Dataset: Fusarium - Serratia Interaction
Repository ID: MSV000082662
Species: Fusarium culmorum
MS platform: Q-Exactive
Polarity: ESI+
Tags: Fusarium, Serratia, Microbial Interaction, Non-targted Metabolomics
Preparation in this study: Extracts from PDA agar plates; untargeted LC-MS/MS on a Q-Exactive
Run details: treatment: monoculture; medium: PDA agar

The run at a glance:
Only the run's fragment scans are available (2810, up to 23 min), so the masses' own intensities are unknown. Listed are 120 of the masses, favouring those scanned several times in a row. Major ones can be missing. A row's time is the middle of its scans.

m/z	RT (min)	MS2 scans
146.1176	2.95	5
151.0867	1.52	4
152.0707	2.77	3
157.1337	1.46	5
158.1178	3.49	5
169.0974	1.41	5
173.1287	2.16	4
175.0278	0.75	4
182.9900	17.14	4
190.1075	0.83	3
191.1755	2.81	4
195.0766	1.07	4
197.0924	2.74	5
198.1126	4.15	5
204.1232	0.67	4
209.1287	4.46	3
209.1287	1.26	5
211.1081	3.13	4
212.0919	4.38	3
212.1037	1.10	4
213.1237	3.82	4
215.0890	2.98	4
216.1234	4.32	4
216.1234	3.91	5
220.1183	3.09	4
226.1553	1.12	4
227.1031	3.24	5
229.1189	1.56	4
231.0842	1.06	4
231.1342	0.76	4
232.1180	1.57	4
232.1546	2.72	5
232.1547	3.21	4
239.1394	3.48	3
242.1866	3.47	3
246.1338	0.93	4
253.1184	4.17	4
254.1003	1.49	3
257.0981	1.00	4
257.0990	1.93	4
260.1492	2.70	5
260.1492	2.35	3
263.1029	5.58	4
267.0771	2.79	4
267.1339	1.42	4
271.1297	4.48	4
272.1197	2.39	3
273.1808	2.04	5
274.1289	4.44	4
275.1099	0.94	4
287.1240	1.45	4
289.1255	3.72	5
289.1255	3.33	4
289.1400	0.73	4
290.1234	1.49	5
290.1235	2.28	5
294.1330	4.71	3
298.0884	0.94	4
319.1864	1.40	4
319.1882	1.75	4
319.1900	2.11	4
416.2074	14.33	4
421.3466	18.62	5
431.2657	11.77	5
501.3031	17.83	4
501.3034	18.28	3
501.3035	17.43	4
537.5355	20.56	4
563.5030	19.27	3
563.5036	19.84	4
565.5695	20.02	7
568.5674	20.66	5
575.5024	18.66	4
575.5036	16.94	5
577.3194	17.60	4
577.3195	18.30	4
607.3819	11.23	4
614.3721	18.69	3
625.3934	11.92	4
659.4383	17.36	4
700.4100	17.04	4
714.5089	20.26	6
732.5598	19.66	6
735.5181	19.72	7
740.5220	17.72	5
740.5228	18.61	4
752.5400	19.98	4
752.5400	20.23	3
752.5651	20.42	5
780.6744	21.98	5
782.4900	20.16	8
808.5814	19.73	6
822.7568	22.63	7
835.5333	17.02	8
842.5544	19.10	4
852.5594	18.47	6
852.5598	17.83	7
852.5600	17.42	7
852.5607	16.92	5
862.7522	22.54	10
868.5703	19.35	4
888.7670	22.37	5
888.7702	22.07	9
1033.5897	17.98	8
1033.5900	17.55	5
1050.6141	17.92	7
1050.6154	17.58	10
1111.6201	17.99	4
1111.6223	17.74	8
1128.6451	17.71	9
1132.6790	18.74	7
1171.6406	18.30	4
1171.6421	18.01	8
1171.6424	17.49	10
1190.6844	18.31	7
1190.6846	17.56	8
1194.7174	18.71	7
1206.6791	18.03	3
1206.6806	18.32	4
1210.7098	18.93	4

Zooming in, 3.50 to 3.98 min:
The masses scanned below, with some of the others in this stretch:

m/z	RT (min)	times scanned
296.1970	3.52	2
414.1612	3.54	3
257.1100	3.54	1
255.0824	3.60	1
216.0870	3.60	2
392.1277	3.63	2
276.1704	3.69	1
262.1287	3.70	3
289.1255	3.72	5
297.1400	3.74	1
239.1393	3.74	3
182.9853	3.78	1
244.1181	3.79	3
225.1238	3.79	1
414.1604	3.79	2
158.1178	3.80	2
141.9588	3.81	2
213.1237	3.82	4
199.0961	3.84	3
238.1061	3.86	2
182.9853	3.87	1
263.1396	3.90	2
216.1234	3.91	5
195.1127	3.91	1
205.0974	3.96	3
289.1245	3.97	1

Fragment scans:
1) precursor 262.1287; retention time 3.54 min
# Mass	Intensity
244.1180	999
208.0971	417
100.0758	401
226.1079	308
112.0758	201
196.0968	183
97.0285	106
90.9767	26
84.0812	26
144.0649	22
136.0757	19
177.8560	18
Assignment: Ion C11H20NO6+, likely [M+H]+ of C11H19NO6; structure open. Confidence 0.98. Likely class: Organooxygen compounds.
Chance of each structure for C11H19NO6 [M+H]+: 0.12 O=C1CCCCN1CC1(O)OC(CO)C(O)C1O (in silico); 0.07 CC1CCC(=O)N1CC1(O)OCC(O)C(O)C1O; 0.05 O=C1CCCCN1CC1(O)OCC(O)C(O)C1O (in silico); 0.05 O=C1CCCCN1C1OC(CO)C(O)C(O)C1O; 0.71 none of these
Peaks: 97.0285 = C5H5O2+ (loss of C6H15NO4); 100.0758 = C5H10NO+ (loss of C6H10O5); 112.0758 = C6H10NO+ (loss of C5H10O5); 196.0968 = C10H14NO3+; 208.0971 = C11H14NO3+ (loss of 3 H2O); 226.1079 = C11H16NO4+ (loss of 2 H2O); 244.1180 = C11H18NO5+ (loss of H2O)

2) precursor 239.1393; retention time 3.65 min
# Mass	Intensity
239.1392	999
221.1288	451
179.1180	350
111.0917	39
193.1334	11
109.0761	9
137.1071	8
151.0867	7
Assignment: The ion is C12H19N2O3+. Confidence 0.99.
Peaks: 111.0917 = C6H11N2+ (loss of C6H8O3); 179.1180 = C10H15N2O+ (loss of C2H4O2); 221.1288 = C12H17N2O2+ (loss of H2O); 239.1392 = C12H19N2O3+ (precursor)

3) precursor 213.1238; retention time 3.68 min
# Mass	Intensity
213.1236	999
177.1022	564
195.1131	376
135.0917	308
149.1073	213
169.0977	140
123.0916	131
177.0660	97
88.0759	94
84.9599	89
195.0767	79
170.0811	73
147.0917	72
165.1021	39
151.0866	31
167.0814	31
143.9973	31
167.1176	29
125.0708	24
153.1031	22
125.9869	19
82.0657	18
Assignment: Ion C10H17N2O3+, likely [M+H]+ of C10H16N2O3; structure open. Confidence 0.96.
Chance of each structure for C10H16N2O3 [M+H]+: 0.08 Cc1cnc(C)c(CC(O)C(O)CO)n1 (in silico); 0.07 4-(5,6-dimethylpyrazin-2-yl)butane-1,2,3-triol, Cc1ncc(CC(O)C(O)CO)nc1C; 0.04 Cc1cnc(CC(O)C(O)CO)c(C)n1 (in silico); 0.81 none of these
Peaks: 88.0759 = C4H10NO+ (loss of C6H7NO2); 123.0916 = C7H11N2+ (loss of C3H6O3); 125.0708 = C6H9N2O+ (loss of C4H8O2); 135.0917 = C8H11N2+ (loss of C2H6O3); 147.0917 = C9H11N2+; 149.1073 = C9H13N2+ (loss of CH2O2 + H2O); 151.0866 = C8H11N2O+ (loss of C2H6O2); 165.1021 = C9H13N2O+ (loss of CH4O2); 167.0814 = C8H11N2O2+ (loss of C2H6O); 167.1176 = C9H15N2O+ (loss of CH2O2); 169.0977 = C8H13N2O2+ (loss of C2H4O); 170.0811 = C8H12NO3+ (loss of C2H5N); 177.1022 = C10H13N2O+ (loss of 2 H2O); 195.1131 = C10H15N2O2+ (loss of H2O); 213.1236 = C10H17N2O3+ (precursor)

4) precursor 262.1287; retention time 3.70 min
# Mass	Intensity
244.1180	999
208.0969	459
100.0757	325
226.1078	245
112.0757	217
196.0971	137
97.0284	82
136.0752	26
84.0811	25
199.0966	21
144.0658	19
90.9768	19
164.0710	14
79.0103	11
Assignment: Ion C11H20NO6+, likely [M+H]+ of C11H19NO6; structure open. Confidence 0.98. Likely class: Organooxygen compounds.
Chance of each structure for C11H19NO6 [M+H]+: 0.12 O=C1CCCCN1CC1(O)OC(CO)C(O)C1O (in silico); 0.07 CC1CCC(=O)N1CC1(O)OCC(O)C(O)C1O; 0.05 O=C1CCCCN1CC1(O)OCC(O)C(O)C1O (in silico); 0.05 O=C1CCCCN1C1OC(CO)C(O)C(O)C1O; 0.71 none of these
Peaks: 97.0284 = C5H5O2+ (loss of C6H15NO4); 100.0757 = C5H10NO+ (loss of C6H10O5); 112.0757 = C6H10NO+ (loss of C5H10O5); 196.0971 = C10H14NO3+; 208.0969 = C11H14NO3+ (loss of 3 H2O); 226.1078 = C11H16NO4+ (loss of 2 H2O); 244.1180 = C11H18NO5+ (loss of H2O)

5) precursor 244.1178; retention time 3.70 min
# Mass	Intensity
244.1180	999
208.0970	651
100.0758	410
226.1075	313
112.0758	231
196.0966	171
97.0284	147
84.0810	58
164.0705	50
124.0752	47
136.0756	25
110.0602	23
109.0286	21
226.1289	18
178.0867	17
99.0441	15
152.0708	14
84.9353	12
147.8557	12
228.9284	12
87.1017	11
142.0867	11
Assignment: The ion is C11H18NO5+. Confidence 0.99.
Peaks: 84.0810 = C5H10N+ (loss of C6H8O5); 97.0284 = C5H5O2+ (loss of C6H13NO3); 100.0758 = C5H10NO+ (loss of C6H8O4); 112.0758 = C6H10NO+ (loss of C5H8O4); 124.0752 = C7H10NO+ (loss of C4H8O4); 164.0705 = C9H10NO2+; 196.0966 = C10H14NO3+ (loss of CH4O2); 208.0970 = C11H14NO3+ (loss of 2 H2O); 226.1075 = C11H16NO4+ (loss of H2O); 244.1180 = C11H18NO5+ (precursor)

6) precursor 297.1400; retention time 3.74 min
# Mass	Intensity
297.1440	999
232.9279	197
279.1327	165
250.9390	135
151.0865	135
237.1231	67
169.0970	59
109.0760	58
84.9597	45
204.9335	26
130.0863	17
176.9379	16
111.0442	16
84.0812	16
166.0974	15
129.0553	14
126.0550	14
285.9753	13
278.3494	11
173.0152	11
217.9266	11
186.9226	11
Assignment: Fragments with one fitting formula: 130.0863 C6H12NO2+, 109.0760 C6H9N2+, 84.0812 C5H10N+.

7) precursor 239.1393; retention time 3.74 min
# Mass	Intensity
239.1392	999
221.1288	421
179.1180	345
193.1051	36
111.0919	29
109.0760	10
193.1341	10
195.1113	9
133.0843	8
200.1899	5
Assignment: The ion is C12H19N2O3+. Confidence 0.99.
Peaks: 111.0919 = C6H11N2+ (loss of C6H8O3); 179.1180 = C10H15N2O+ (loss of C2H4O2); 221.1288 = C12H17N2O2+ (loss of H2O); 239.1392 = C12H19N2O3+ (precursor)

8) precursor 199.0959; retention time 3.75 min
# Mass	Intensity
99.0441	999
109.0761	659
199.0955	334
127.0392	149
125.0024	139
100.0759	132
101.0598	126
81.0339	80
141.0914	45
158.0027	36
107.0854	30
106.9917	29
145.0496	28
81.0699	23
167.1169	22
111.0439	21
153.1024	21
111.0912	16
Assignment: The ion is C10H15O4+. This scan alone may not settle the call. Confidence 0.95.
Peaks: 81.0339 = C5H5O+ (loss of C5H10O3); 99.0441 = C5H7O2+ (loss of C5H8O2); 101.0598 = C5H9O2+ (loss of C5H6O2); 127.0392 = C6H7O3+ (loss of C4H8O); 141.0914 = C8H13O2+ (loss of C2H2O2); 199.0955 = C10H15O4+ (precursor)

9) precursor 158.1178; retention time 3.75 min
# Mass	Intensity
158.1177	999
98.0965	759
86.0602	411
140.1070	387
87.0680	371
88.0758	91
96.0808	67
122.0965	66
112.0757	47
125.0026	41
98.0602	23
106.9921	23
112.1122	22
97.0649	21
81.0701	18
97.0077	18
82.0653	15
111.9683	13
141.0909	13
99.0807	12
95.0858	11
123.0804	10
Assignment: Ion C8H16NO2+, likely [M+H]+ of C8H15NO2; structure open. Confidence 0.86.
Peaks: 86.0602 = C4H8NO+ (loss of C4H8O); 88.0758 = C4H10NO+ (loss of C4H6O); 96.0808 = C6H10N+ (loss of C2H6O2); 98.0965 = C6H12N+ (loss of C2H4O2); 112.0757 = C6H10NO+ (loss of C2H6O); 122.0965 = C8H12N+ (loss of 2 H2O); 140.1070 = C8H14NO+ (loss of H2O); 158.1177 = C8H16NO2+ (precursor)

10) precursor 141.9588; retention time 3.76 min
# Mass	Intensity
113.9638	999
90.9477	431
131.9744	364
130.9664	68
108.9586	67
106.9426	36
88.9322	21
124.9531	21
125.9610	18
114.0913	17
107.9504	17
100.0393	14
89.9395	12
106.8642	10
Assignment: Reads as inorganic or metal-containing ion. Confidence 0.80.

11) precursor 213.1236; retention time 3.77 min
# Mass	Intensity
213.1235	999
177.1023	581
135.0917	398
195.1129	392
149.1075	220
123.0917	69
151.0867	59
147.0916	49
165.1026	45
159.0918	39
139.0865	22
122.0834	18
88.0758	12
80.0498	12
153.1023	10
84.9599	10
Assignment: Ion C10H17N2O3+, likely [M+H]+ of C10H16N2O3; structure open. Confidence 0.99.
Chance of each structure for C10H16N2O3 [M+H]+: 0.08 Cc1cnc(C)c(CC(O)C(O)CO)n1 (in silico); 0.07 4-(5,6-dimethylpyrazin-2-yl)butane-1,2,3-triol, Cc1ncc(CC(O)C(O)CO)nc1C; 0.04 Cc1cnc(CC(O)C(O)CO)c(C)n1 (in silico); 0.81 none of these
Peaks: 123.0917 = C7H11N2+ (loss of C3H6O3); 135.0917 = C8H11N2+ (loss of C2H6O3); 147.0916 = C9H11N2+; 149.1075 = C9H13N2+ (loss of CH2O2 + H2O); 151.0867 = C8H11N2O+ (loss of C2H6O2); 159.0918 = C10H11N2+ (loss of 3 H2O); 165.1026 = C9H13N2O+ (loss of CH4O2); 177.1023 = C10H13N2O+ (loss of 2 H2O); 195.1129 = C10H15N2O2+ (loss of H2O); 213.1235 = C10H17N2O3+ (precursor)

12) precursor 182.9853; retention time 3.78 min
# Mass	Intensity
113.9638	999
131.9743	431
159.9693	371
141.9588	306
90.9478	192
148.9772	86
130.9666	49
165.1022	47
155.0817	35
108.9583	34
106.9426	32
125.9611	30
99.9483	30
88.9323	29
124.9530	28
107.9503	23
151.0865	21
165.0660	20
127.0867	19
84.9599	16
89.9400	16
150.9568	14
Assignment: Probably not a sample metabolite as such: iron adduct ion, FeC5H7N2O2+. Confidence 0.91.

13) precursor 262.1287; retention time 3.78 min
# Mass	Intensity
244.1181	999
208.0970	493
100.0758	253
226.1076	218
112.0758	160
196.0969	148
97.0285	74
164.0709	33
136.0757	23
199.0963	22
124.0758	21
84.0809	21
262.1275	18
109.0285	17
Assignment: Ion C11H20NO6+, likely [M+H]+ of C11H19NO6; structure open. Confidence 0.98.
Chance of each structure for C11H19NO6 [M+H]+: 0.12 O=C1CCCCN1CC1(O)OC(CO)C(O)C1O (in silico); 0.07 CC1CCC(=O)N1CC1(O)OCC(O)C(O)C1O; 0.05 O=C1CCCCN1CC1(O)OCC(O)C(O)C1O (in silico); 0.05 O=C1CCCCN1C1OC(CO)C(O)C(O)C1O; 0.71 none of these
Peaks: 97.0285 = C5H5O2+ (loss of C6H15NO4); 100.0758 = C5H10NO+ (loss of C6H10O5); 112.0758 = C6H10NO+ (loss of C5H10O5); 196.0969 = C10H14NO3+; 208.0970 = C11H14NO3+ (loss of 3 H2O); 226.1076 = C11H16NO4+ (loss of 2 H2O); 244.1181 = C11H18NO5+ (loss of H2O); 262.1275 = C11H20NO6+ (precursor)

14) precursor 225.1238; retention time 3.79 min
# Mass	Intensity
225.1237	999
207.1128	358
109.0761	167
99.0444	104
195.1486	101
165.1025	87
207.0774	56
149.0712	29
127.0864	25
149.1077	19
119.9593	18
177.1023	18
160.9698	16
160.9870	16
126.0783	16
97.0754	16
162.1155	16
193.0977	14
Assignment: The ion is C11H17N2O3+. Confidence 0.98.
Peaks: 97.0754 = C5H9N2+ (loss of C6H8O3); 99.0444 = C5H7O2+ (loss of C6H10N2O); 109.0761 = C6H9N2+ (loss of C5H8O3); 127.0864 = C6H11N2O+ (loss of C5H6O2); 149.0712 = C8H9N2O+ (loss of C3H8O2); 149.1077 = C9H13N2+ (loss of C2H4O3); 165.1025 = C9H13N2O+ (loss of C2H4O2); 177.1023 = C10H13N2O+ (loss of CH4O2); 207.1128 = C11H15N2O2+ (loss of H2O); 225.1237 = C11H17N2O3+ (precursor)

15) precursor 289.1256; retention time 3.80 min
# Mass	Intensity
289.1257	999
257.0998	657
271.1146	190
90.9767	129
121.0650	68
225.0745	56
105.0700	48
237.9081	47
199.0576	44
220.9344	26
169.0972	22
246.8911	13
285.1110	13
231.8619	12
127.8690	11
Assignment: Candidate ion formulas, none certain: C11H22NaO7+, score 0.68; C17H21O2S+, score 0.31. The first would be C11H22O7 as [M+Na]+. Under C11H22NaO7+: fragment formulas: 271.1146 C11H20NaO6+, 257.0998 C10H18NaO6+, 199.0576 C7H12NaO5+, 121.0650 C8H9O+, 105.0700 C8H9+. Precursor loses H2O to 271.1146, CH4O to 257.0998.

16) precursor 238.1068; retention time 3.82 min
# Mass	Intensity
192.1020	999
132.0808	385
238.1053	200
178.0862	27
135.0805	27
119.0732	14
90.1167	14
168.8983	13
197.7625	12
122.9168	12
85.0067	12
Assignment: Ion C12H16NO4+, likely [M+H]+ of C12H15NO4; structure open. Confidence 0.99. Likely class: Carboxylic acids and derivatives.
Chance of each structure for C12H15NO4 [M+H]+: 0.22 2-(2-carboxyethylamino)-3-phenylpropanoic acid, O=C(O)CCNC(Cc1ccccc1)C(=O)O (in silico); 0.78 none of these
Peaks: 132.0808 = C9H10N+ (loss of C3H6O4); 192.1020 = C11H14NO2+ (loss of CH2O2); 238.1053 = C12H16NO4+ (precursor)

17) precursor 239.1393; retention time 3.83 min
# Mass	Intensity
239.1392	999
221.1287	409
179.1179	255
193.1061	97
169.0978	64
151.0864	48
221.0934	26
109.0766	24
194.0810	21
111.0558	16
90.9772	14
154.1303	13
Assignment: The ion is C12H19N2O3+. Confidence 0.96.
Chance of each structure for C12H18N2O3 [M+H]+: 0.16 N-[3-[bis(2-hydroxyethyl)amino]phenyl]acetamide, CC(=O)Nc1cccc(N(CCO)CCO)c1; 0.84 none of these
Peaks: 109.0766 = C6H9N2+ (loss of C6H10O3); 151.0864 = C8H11N2O+ (loss of C4H8O2); 169.0978 = C8H13N2O2+ (loss of C4H6O); 179.1179 = C10H15N2O+ (loss of C2H4O2); 194.0810 = C10H12NO3+ (loss of C2H7N); 221.1287 = C12H17N2O2+ (loss of H2O); 239.1392 = C12H19N2O3+ (precursor)

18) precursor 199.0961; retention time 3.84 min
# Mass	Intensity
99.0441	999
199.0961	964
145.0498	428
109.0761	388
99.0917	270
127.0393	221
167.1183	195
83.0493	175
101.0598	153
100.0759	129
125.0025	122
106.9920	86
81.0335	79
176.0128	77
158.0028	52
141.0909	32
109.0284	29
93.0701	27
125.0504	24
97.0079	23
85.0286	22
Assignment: Best ion formula, uncertain: C10H15O4+. This scan alone may not settle the call. Confidence 0.90.
Peaks: 81.0335 = C5H5O+ (loss of C5H10O3); 83.0493 = C5H7O+ (loss of C5H8O3); 99.0441 = C5H7O2+ (loss of C5H8O2); 101.0598 = C5H9O2+ (loss of C5H6O2); 127.0393 = C6H7O3+ (loss of C4H8O); 145.0498 = C6H9O4+ (loss of C4H6); 199.0961 = C10H15O4+ (precursor)

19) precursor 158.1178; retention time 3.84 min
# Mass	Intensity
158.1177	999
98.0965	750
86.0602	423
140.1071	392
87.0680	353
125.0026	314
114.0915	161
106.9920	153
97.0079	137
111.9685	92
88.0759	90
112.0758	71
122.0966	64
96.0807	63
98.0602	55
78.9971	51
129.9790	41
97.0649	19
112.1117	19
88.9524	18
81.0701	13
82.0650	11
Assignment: Ion C8H16NO2+, likely [M+H]+ of C8H15NO2; structure open. Confidence 0.75.
Peaks: 86.0602 = C4H8NO+ (loss of C4H8O); 88.0759 = C4H10NO+ (loss of C4H6O); 96.0807 = C6H10N+ (loss of C2H6O2); 98.0602 = C5H8NO+ (loss of C3H8O); 98.0965 = C6H12N+ (loss of C2H4O2); 112.0758 = C6H10NO+ (loss of C2H6O); 114.0915 = C6H12NO+ (loss of C2H4O); 122.0966 = C8H12N+ (loss of 2 H2O); 140.1071 = C8H14NO+ (loss of H2O); 158.1177 = C8H16NO2+ (precursor)

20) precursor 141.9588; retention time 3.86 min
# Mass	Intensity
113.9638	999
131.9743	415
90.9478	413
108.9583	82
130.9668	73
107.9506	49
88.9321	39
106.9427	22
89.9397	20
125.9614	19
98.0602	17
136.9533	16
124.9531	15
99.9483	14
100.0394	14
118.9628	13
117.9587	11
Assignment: Reads as inorganic or metal-containing ion. Confidence 0.80.

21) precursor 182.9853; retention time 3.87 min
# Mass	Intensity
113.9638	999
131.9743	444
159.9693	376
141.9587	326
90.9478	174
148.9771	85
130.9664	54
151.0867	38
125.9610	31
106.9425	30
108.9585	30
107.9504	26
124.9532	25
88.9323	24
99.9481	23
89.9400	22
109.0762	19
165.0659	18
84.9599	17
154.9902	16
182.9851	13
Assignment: Reads as inorganic or metal-containing ion. Confidence 0.80.

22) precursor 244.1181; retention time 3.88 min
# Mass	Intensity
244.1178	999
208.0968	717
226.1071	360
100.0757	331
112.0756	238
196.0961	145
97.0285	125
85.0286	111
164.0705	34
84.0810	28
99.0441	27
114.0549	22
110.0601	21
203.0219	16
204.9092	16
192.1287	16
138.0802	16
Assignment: The ion is C11H18NO5+. Confidence 0.99.
Chance of each structure for C11H19NO6 [M+H-H2O]+: 0.09 O=C1CCCCN1CC1(O)OC(CO)C(O)C1O (in silico); 0.04 O=C1CCCCN1CC1(O)OCC(O)C(O)C1O (in silico); 0.87 none of these
Peaks: 85.0286 = C4H5O2+ (loss of C7H13NO3); 97.0285 = C5H5O2+ (loss of C6H13NO3); 100.0757 = C5H10NO+ (loss of C6H8O4); 112.0756 = C6H10NO+ (loss of C5H8O4); 164.0705 = C9H10NO2+; 196.0961 = C10H14NO3+ (loss of CH4O2); 208.0968 = C11H14NO3+ (loss of 2 H2O); 226.1071 = C11H16NO4+ (loss of H2O); 244.1178 = C11H18NO5+ (precursor)

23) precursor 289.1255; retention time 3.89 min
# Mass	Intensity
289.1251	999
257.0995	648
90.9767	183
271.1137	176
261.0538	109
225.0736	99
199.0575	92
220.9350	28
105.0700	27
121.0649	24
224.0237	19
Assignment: Candidate ion formulas, none certain: C11H22NaO7+, score 0.58; C17H21O2S+, score 0.27. The first would be C11H22O7 as [M+Na]+. Under C11H22NaO7+: peaks explained: 257.0995 C10H18NaO6+, 199.0575 C7H12NaO5+, 105.0700 C8H9+. Precursor loses CH4O to 257.0995.

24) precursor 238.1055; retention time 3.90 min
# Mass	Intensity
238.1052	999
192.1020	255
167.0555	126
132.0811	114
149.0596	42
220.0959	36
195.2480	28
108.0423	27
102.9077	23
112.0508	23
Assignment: The ion is C10H17NNaO4+. Another ion of the same compound would help confirm this.

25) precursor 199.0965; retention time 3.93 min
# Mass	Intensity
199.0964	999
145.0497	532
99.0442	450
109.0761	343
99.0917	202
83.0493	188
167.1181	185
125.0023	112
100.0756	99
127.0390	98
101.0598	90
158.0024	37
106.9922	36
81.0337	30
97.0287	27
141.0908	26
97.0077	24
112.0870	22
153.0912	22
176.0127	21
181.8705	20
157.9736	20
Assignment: The ion is C10H15O4+. Another ion of the same compound would help confirm this. Confidence 0.97.
Peaks: 81.0337 = C5H5O+ (loss of C5H10O3); 83.0493 = C5H7O+ (loss of C5H8O3); 97.0287 = C5H5O2+ (loss of C5H10O2); 99.0442 = C5H7O2+ (loss of C5H8O2); 101.0598 = C5H9O2+ (loss of C5H6O2); 127.0390 = C6H7O3+ (loss of C4H8O); 141.0908 = C8H13O2+ (loss of C2H2O2); 145.0497 = C6H9O4+ (loss of C4H6); 153.0912 = C9H13O2+ (loss of CH2O2); 199.0964 = C10H15O4+ (precursor)

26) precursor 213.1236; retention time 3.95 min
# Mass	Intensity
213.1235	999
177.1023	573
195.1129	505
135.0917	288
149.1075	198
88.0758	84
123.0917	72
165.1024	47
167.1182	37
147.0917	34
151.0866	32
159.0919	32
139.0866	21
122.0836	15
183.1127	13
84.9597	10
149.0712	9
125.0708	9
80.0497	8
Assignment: Ion C10H17N2O3+, likely [M+H]+ of C10H16N2O3; structure open. Confidence 0.99.
Chance of each structure for C10H16N2O3 [M+H]+: 0.08 Cc1cnc(C)c(CC(O)C(O)CO)n1 (in silico); 0.07 4-(5,6-dimethylpyrazin-2-yl)butane-1,2,3-triol, Cc1ncc(CC(O)C(O)CO)nc1C; 0.04 Cc1cnc(CC(O)C(O)CO)c(C)n1 (in silico); 0.81 none of these
Peaks: 88.0758 = C4H10NO+ (loss of C6H7NO2); 123.0917 = C7H11N2+ (loss of C3H6O3); 135.0917 = C8H11N2+ (loss of C2H6O3); 147.0917 = C9H11N2+; 149.1075 = C9H13N2+ (loss of CH2O2 + H2O); 151.0866 = C8H11N2O+ (loss of C2H6O2); 159.0919 = C10H11N2+ (loss of 3 H2O); 165.1024 = C9H13N2O+ (loss of CH4O2); 167.1182 = C9H15N2O+ (loss of CH2O2); 177.1023 = C10H13N2O+ (loss of 2 H2O); 195.1129 = C10H15N2O2+ (loss of H2O); 213.1235 = C10H17N2O3+ (precursor)

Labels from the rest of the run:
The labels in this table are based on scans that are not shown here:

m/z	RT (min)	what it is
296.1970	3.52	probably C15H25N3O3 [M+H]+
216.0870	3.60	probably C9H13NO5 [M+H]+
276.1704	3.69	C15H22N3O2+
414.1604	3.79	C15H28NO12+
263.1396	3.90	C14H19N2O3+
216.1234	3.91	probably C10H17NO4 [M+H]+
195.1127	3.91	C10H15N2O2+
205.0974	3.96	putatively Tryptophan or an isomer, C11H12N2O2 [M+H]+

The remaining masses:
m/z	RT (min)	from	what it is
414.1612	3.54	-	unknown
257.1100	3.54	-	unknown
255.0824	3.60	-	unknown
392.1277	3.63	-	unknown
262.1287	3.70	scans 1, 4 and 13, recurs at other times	probably C11H19NO6 [M+H]+ (perhaps background, or a peak's tail)
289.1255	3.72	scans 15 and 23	unknown
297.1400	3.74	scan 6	unknown
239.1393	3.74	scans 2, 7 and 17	C12H19N2O3+
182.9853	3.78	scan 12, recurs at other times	probably an iron adduct ion (perhaps background, or a peak's tail)
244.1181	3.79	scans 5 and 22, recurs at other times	C11H18NO5+ (perhaps background, or a peak's tail)
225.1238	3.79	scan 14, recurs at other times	C11H17N2O3+ (perhaps background, or a peak's tail)
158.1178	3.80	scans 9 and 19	probably C8H15NO2 [M+H]+
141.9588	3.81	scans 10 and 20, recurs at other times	probably an inorganic or metal-containing ion (perhaps background, or a peak's tail)
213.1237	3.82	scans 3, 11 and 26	probably C10H16N2O3 [M+H]+
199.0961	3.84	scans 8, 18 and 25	probably C10H15O4+
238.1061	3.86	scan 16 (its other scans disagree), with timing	probably C12H15NO4 [M+H]+, though it may just be [M+Na]+ of the molecule that gives 216.1234 (C10H17NO4)
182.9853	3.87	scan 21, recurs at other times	probably an inorganic or metal-containing ion (perhaps background, or a peak's tail)
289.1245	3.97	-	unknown